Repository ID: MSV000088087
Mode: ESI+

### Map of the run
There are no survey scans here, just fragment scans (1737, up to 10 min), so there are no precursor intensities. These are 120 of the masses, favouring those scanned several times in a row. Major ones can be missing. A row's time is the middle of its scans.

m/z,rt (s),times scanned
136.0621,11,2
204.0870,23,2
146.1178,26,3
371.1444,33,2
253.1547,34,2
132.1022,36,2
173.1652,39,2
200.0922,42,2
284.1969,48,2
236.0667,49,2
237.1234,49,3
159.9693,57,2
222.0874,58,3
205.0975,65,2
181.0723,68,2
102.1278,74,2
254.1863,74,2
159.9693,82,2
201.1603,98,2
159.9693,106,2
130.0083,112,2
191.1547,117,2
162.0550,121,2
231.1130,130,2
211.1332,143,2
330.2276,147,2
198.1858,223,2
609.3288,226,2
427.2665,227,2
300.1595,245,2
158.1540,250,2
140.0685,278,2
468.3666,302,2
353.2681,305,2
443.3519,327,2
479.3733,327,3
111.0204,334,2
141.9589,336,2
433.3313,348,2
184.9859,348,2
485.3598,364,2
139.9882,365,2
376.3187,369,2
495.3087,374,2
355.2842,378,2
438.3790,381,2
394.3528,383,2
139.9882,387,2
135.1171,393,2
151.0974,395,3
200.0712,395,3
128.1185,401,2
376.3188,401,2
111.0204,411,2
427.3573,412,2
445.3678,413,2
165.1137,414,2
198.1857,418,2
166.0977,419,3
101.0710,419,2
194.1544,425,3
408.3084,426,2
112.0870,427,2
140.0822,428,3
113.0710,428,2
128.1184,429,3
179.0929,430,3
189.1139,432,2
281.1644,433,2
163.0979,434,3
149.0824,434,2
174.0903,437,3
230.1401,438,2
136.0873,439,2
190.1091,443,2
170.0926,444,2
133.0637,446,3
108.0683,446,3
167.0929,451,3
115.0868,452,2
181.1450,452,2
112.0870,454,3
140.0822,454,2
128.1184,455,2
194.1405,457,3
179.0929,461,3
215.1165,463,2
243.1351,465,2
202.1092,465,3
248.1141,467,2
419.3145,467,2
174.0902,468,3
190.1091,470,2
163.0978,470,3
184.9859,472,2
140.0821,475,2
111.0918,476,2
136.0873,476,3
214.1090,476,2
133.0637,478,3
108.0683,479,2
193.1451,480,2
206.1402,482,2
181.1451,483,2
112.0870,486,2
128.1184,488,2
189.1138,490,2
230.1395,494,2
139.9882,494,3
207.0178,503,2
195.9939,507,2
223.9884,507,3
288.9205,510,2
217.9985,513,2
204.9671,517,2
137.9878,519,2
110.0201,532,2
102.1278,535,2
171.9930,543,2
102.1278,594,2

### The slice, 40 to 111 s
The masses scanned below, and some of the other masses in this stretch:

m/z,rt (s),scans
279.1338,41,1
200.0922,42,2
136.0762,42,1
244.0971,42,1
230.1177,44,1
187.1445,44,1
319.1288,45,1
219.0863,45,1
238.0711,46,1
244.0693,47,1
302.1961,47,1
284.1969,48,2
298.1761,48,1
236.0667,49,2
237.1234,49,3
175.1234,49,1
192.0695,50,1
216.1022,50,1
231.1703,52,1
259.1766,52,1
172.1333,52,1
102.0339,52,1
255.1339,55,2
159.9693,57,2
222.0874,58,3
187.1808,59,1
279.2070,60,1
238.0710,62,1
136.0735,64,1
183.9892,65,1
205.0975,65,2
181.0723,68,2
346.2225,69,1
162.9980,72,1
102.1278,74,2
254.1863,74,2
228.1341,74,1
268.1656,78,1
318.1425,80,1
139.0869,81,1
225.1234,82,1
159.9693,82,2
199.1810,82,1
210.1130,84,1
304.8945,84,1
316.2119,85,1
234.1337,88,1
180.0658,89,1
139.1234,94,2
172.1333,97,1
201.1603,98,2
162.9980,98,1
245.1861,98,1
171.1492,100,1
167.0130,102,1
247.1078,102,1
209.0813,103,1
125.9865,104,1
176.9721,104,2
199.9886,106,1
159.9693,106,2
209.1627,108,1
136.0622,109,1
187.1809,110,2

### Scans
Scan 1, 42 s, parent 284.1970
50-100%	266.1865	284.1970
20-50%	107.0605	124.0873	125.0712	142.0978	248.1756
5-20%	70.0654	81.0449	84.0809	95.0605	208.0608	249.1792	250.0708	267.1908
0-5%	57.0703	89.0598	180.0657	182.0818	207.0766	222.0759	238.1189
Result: Likely formula C14H25N3O3 ([M+H]+, ion C14H26N3O3+). (p = 0.95).
Chance of each structure for C14H25N3O3 [M+H]+:
  CCCCCC(O)CC(=O)NC(CO)Cc1cnc[nH]1 (in silico) 7%
  CCC(O)CCCCC(=O)NC(CO)Cc1cnc[nH]1 (in silico) 3%
  O=C(CCCCCCCO)NC(CO)Cc1cnc[nH]1 (in silico) 3%
  something else 87%
Peaks:
  70.0654 C4H8N+
  81.0449 C4H5N2+
  84.0809 C5H10N+
  95.0605 C5H7N2+
  107.0605 C6H7N2+
  124.0873 C6H10N3+
  125.0712 C6H9N2O+
  142.0978 C6H12N3O+
  182.0818 C9H12NO3+
  248.1756 C14H22N3O+ loss of 2 H2O
  266.1865 C14H24N3O2+ loss of H2O
  284.1970 precursor

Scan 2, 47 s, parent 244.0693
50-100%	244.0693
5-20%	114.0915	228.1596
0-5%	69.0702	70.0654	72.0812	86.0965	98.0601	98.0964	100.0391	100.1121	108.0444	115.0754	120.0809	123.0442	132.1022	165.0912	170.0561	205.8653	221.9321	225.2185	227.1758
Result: The ion is C10H11N3NaO3+. This ion alone may not settle the call.

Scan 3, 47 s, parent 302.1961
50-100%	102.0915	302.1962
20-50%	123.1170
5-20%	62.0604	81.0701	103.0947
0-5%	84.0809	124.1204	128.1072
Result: [M+H]+ of C15H27NO5; best candidate, uncertain: CC1(C)CC(OC(=O)CCC(=O)O)CC(C)(C)N1CCO. (p = 0.65).
Chance of each structure for C15H27NO5 [M+H]+:
  CC1(C)CC(OC(=O)CCC(=O)O)CC(C)(C)N1CCO 65%
  CC1(C)CC(O)CC(C)(C)N1CCOC(=O)CCC(=O)O 5%
  CCON1C(C)(C)CC(OC(=O)CCC(=O)O)CC1(C)C 4%
  CC(O)N1C(C)(C)CC(OC(=O)CCC(=O)O)CC1(C)C 3%
  something else 23%
Peaks:
  62.0604 C2H8NO+
  81.0701 C6H9+
  84.0809 C5H10N+
  102.0915 C5H12NO+
  123.1170 C9H15+
  128.1072 C7H14NO+
  302.1962 precursor

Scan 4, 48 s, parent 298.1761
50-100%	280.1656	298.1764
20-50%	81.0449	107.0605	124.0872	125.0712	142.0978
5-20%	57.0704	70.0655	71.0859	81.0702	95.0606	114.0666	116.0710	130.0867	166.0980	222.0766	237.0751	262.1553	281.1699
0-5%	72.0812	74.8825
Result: Likely formula C14H23N3O4 ([M+H]+, ion C14H24N3O4+). (p = 0.92). Class: Fatty Acyls.
Chance of each structure for C14H23N3O4 [M+H]+:
  O=C(O)CCCCCCC(=O)NC(CO)Cc1cnc[nH]1 (in silico) 20%
  something else 80%
Peaks:
  57.0704 C4H9+
  70.0655 C4H8N+
  71.0859 C5H11+
  72.0812 C4H10N+
  81.0449 C4H5N2+
  81.0702 C6H9+
  95.0606 C5H7N2+
  107.0605 C6H7N2+
  114.0666 C4H8N3O+
  116.0710 C5H10NO2+
  124.0872 C6H10N3+
  125.0712 C6H9N2O+
  130.0867 C6H12NO2+
  142.0978 C6H12N3O+
  166.0980 C8H12N3O+
  262.1553 C14H20N3O2+ loss of 2 H2O
  280.1656 C14H22N3O3+ loss of H2O
  298.1764 precursor

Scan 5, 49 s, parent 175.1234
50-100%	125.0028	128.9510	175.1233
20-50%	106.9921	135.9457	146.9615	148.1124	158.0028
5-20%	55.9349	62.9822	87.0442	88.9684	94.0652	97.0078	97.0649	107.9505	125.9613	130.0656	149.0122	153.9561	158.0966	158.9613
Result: The ion is C11H15N2+. Possibly formed in the source. Much of the strong signal is not assigned to this ion.

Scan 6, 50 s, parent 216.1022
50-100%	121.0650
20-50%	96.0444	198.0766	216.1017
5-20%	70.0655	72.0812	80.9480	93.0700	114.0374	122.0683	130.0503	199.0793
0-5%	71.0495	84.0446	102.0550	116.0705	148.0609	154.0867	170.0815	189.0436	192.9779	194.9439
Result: The ion is C13H14NO2+. (p = 0.98).
Peaks:
  70.0655 C4H8N+
  93.0700 C7H9+
  96.0444 C5H6NO+
  102.0550 C4H8NO2+
  121.0650 C8H9O+ loss of C5H5NO
  216.1017 precursor

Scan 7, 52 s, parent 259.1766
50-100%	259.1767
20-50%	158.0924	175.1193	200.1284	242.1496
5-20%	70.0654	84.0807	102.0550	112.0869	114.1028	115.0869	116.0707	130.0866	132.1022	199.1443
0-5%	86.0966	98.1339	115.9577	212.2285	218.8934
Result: Tentative: Arg-C5:0 (C11H22N4O3, [M+H]+), C(CCC)C(=O)NC(CCCNC(=N)N)C(=O)O, or a close isomer.
Peaks:
  70.0654 C4H8N+
  86.0966 C5H12N+
  112.0869 C5H10N3+
  114.1028 C5H12N3+
  115.0869 C5H11N2O+
  116.0707 C5H10NO2+
  158.0924 C6H12N3O2+
  175.1193 C6H15N4O2+ loss of C5H8O
  199.1443 C10H19N2O2+ loss of CH4N2O
  200.1284 C10H18NO3+ loss of CH5N3
  242.1496 C11H20N3O3+ loss of NH3
  259.1767 precursor

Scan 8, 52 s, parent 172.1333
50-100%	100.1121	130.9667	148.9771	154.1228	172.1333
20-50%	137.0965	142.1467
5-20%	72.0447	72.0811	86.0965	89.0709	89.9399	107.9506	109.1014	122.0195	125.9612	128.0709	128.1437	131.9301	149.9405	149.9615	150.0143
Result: [M+H]+ of C9H17NO2; probably gabapentin, NCC1(CC(=O)O)CCCCC1 or a near isomer. (p = 0.79).
Chance of each structure for C9H17NO2 [M+H]+:
  gabapentin, NCC1(CC(=O)O)CCCCC1 40%
  something else 60%
Peaks:
  72.0447 C3H6NO+
  72.0811 C4H10N+
  86.0965 C5H12N+ loss of C4H6O2
  100.1121 C6H14N+ loss of C3H4O2
  109.1014 C8H13+ loss of CH5NO2
  128.0709 C6H10NO2+ loss of C3H8
  128.1437 C8H18N+ loss of CO2
  137.0965 C9H13O+ loss of H2O + NH3
  154.1228 C9H16NO+ loss of H2O
  172.1333 precursor

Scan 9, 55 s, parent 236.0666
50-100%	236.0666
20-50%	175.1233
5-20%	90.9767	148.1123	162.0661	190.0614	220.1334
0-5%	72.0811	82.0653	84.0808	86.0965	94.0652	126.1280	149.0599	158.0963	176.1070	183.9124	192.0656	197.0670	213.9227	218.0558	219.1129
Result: Ion formula probably C10H10N3O4+. A better scan would help confirm this.

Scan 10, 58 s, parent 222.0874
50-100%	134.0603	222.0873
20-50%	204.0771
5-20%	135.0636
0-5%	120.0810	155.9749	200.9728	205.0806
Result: The ion is C10H12N3O3+. (p = 0.94).
Chance of each structure for C10H11N3O3 [M+H]+:
  phorbatopsin B, NC1=NC(=O)C(C(O)c2ccc(O)cc2)N1 17%
  CN1C(=Cc2ccc(CO)o2)C(=O)N=C1N (in silico) 3%
  something else 80%
Peaks:
  134.0603 C8H8NO+ loss of C2H4N2O2
  204.0771 C10H10N3O2+ loss of H2O
  222.0873 precursor

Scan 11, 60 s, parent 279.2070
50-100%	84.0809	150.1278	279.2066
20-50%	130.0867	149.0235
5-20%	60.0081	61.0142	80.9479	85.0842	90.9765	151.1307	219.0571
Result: The ion is C16H27N2O2+. (p = 0.99). Class: Carboxylic acids and derivatives.
Peaks:
  60.0081 CH2NO2+
  84.0809 C5H10N+
  130.0867 C6H12NO2+
  150.1278 C10H16N+
  279.2066 precursor

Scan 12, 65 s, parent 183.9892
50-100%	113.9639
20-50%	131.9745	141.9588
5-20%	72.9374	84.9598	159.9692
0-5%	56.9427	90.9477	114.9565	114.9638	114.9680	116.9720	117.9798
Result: Reads as inorganic or metal-containing ion. (p = 0.80)

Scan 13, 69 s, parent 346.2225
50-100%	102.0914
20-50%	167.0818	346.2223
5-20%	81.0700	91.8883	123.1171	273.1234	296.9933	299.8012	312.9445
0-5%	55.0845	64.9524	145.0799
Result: Low-mass fragments fit 167.0818 C8H11N2O2+, 123.1171 C9H15+, 102.0914 C5H12NO+, 81.0700 C6H9+.

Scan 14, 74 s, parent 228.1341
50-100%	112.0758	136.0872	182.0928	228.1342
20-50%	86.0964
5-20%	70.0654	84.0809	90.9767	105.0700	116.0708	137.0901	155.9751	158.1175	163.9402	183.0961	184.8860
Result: Ion formula probably C10H18N3O3+. (p = 0.51).
Peaks:
  70.0654 C4H8N+
  84.0809 C5H10N+
  86.0964 C5H12N+
  105.0700 C8H9+
  112.0758 C6H10NO+
  116.0708 C5H10NO2+
  136.0872 C7H10N3+ loss of C3H8O3
  158.1175 C8H16NO2+ loss of C2H2N2O
  182.0928 C8H12N3O2+ loss of C2H6O
  228.1342 precursor

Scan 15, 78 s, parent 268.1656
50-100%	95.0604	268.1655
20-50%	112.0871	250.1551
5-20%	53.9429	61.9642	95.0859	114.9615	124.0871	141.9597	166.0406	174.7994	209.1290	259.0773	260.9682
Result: Likely formula C13H21N3O3 ([M+H]+, ion C13H22N3O3+). (p = 0.94). Class: Fatty Acyls.
Chance of each structure for C13H21N3O3 [M+H]+:
  O=C(O)CCCCCCC(=O)NCCc1cnc[nH]1 (in silico) 18%
  something else 82%
Peaks:
  95.0604 C5H7N2+
  95.0859 C7H11+
  112.0871 C5H10N3+
  124.0871 C6H10N3+
  209.1290 C11H17N2O2+ loss of C2H5NO
  250.1551 C13H20N3O2+ loss of H2O
  268.1655 precursor

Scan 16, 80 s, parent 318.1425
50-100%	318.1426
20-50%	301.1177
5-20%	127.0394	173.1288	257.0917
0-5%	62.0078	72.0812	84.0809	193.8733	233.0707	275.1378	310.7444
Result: Ion formula probably C14H21N3NaO4+.

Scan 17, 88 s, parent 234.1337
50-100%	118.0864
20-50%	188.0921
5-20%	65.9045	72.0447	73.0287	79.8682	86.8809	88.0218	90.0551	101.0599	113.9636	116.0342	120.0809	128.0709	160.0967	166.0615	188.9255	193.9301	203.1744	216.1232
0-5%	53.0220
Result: Likely formula C10H19NO5 ([M+H]+, ion C10H20NO5+). (p = 0.96). Class: Carboxylic acids and derivatives.
Peaks:
  72.0447 C3H6NO+
  73.0287 C3H5O2+
  90.0551 C3H8NO2+
  101.0599 C5H9O2+
  116.0342 C4H6NO3+
  118.0864 C5H12NO2+
  120.0809 C8H10N+
  128.0709 C6H10NO2+
  160.0967 C7H14NO3+ loss of C3H6O2
  188.0921 C8H14NO4+ loss of C2H6O
  216.1232 C10H18NO4+ loss of H2O

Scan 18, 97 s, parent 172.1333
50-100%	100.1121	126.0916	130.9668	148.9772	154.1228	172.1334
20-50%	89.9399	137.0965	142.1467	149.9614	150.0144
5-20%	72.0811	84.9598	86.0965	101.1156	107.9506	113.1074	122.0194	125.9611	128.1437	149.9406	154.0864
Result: [M+H]+ of C9H17NO2; probably gabapentin, NCC1(CC(=O)O)CCCCC1 or a near isomer.

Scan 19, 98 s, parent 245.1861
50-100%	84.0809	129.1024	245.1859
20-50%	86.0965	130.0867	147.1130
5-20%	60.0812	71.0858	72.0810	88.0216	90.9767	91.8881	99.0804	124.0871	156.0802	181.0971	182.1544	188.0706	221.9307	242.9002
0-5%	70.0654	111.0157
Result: [M+H]+ of C12H24N2O3; a weak lead is 6-amino-2-(hexanoylamino)hexanoic acid, CCCCCC(=O)NC(CCCCN)C(=O)O or something close to it. (p = 0.68).
Chance of each structure for C12H24N2O3 [M+H]+:
  6-amino-2-(hexanoylamino)hexanoic acid, CCCCCC(=O)NC(CCCCN)C(=O)O 46%
  CCC(C)CC(=O)NC(CCCCN)C(=O)O (in silico) 3%
  something else 51%
Peaks:
  60.0812 C3H10N+
  70.0654 C4H8N+
  71.0858 C5H11+
  72.0810 C4H10N+
  84.0809 C5H10N+
  86.0965 C5H12N+
  99.0804 C6H11O+
  129.1024 C6H13N2O+
  130.0867 C6H12NO2+
  147.1130 C6H15N2O2+ loss of C6H10O
  182.1544 C11H20NO+ loss of CH5NO2
  245.1859 precursor

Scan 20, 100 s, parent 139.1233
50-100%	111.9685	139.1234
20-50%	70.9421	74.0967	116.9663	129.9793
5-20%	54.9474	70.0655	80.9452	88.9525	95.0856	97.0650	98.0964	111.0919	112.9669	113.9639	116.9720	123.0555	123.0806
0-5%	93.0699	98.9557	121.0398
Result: Ion formula probably C8H15N2+. The call may need more than this one scan. Much of the strong signal is not assigned to this ion.

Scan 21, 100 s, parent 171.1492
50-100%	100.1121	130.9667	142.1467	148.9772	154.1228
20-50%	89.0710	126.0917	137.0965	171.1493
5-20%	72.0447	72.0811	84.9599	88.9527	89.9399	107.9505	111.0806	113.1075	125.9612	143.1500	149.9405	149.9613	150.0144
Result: Likely formula C9H18N2O ([M+H]+, ion C9H19N2O+). (p = 0.78).
Peaks:
  72.0447 C3H6NO+ loss of C6H13N
  72.0811 C4H10N+ loss of C5H9NO
  89.0710 C3H9N2O+ loss of C6H10
  100.1121 C6H14N+ loss of C3H5NO
  111.0806 C7H11O+ loss of C2H8N2
  113.1075 C6H13N2+ loss of C3H6O
  126.0917 C7H12NO+ loss of C2H7N
  154.1228 C9H16NO+ loss of NH3
  171.1493 precursor

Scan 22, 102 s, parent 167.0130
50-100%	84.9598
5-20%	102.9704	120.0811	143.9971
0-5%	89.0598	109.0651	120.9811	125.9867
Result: Reads as inorganic or metal-containing ion. (p = 0.80)

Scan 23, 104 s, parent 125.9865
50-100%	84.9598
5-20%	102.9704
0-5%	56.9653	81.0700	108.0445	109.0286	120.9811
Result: Reads as calcium adduct ion (CaC3H4NO2+). (p = 0.65)

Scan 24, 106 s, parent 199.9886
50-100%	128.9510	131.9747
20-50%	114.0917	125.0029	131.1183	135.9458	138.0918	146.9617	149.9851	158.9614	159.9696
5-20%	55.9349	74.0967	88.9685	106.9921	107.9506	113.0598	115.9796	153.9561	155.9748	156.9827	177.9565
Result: Reads as inorganic or metal-containing ion. (p = 0.80)

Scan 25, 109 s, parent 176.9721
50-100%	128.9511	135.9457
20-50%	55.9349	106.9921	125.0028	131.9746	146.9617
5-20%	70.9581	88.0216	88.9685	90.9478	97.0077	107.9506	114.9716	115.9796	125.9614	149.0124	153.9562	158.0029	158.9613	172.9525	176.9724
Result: Reads as inorganic or metal-containing ion. (p = 0.80)

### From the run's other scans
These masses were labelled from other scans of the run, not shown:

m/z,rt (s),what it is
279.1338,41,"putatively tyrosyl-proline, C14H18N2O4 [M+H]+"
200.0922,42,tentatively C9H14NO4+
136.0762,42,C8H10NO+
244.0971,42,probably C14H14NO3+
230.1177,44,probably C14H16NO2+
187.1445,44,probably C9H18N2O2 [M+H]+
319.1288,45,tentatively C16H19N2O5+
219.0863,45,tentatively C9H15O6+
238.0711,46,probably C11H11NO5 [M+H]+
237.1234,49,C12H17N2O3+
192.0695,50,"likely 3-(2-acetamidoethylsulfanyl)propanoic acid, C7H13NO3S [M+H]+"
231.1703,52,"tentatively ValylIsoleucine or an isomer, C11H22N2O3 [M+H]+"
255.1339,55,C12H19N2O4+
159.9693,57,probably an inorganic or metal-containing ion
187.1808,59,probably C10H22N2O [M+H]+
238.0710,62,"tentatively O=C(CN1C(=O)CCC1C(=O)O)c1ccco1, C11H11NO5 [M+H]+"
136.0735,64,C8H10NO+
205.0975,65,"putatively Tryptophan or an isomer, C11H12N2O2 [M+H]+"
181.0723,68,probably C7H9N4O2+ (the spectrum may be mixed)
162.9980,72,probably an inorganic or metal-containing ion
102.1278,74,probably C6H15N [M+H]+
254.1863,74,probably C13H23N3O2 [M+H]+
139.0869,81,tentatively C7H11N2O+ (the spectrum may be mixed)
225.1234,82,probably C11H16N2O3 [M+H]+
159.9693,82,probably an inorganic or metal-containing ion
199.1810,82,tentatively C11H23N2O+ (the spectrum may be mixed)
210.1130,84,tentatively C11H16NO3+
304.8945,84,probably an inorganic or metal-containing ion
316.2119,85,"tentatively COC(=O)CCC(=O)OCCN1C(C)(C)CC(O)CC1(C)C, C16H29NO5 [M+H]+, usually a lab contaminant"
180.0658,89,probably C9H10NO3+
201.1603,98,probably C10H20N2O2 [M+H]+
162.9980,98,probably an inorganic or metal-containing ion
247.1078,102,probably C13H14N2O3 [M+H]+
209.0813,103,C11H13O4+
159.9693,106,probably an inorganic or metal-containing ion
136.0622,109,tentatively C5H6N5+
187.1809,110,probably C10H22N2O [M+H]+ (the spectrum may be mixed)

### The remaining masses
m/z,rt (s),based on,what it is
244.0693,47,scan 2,probably C10H11N3NaO3+
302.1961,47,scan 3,"tentatively CC1(C)CC(OC(=O)CCC(=O)O)CC(C)(C)N1CCO, C15H27NO5 [M+H]+, usually a lab contaminant"
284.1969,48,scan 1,probably C14H25N3O3 [M+H]+
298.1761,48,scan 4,probably C14H23N3O4 [M+H]+
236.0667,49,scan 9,tentatively C10H10N3O4+
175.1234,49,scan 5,probably C11H15N2+ (the spectrum may be mixed)
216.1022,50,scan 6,C13H14NO2+
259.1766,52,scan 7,"tentatively Arg-C5:0 or an isomer, C11H22N4O3 [M+H]+"
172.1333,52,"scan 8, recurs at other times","likely gabapentin or an isomer, C9H17NO2 [M+H]+ (perhaps background, or a peak's tail)"
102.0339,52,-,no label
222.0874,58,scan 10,C10H12N3O3+
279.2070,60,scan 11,C16H27N2O2+
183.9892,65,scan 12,probably an inorganic or metal-containing ion
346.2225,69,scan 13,no label
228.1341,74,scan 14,tentatively C10H18N3O3+
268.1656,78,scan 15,probably C13H21N3O3 [M+H]+
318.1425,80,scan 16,tentatively C14H21N3NaO4+
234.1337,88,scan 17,probably C10H19NO5 [M+H]+
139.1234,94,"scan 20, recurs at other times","tentatively C8H15N2+ (the spectrum may be mixed) (perhaps background, or a peak's tail)"
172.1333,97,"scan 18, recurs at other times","likely gabapentin or an isomer, C9H17NO2 [M+H]+ (perhaps background, or a peak's tail)"
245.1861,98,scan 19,"tentatively 6-amino-2-(hexanoylamino)hexanoic acid or an isomer, C12H24N2O3 [M+H]+"
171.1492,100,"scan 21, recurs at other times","probably C9H18N2O [M+H]+ (perhaps background, or a peak's tail)"
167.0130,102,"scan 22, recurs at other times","probably an inorganic or metal-containing ion (perhaps background, or a peak's tail)"
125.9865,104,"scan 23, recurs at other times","probably a calcium adduct ion (perhaps background, or a peak's tail)"
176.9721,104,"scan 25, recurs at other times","probably an inorganic or metal-containing ion (perhaps background, or a peak's tail)"
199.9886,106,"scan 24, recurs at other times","probably an inorganic or metal-containing ion (perhaps background, or a peak's tail)"
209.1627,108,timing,probably [M+Na]+ of the molecule that gives 187.1809 (C10H22N2O)

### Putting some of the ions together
- At 110 s, 2 masses probably come from one molecule, C10H22N2O: 187.1809 [M+H]+ and 209.1627 [M+Na]+.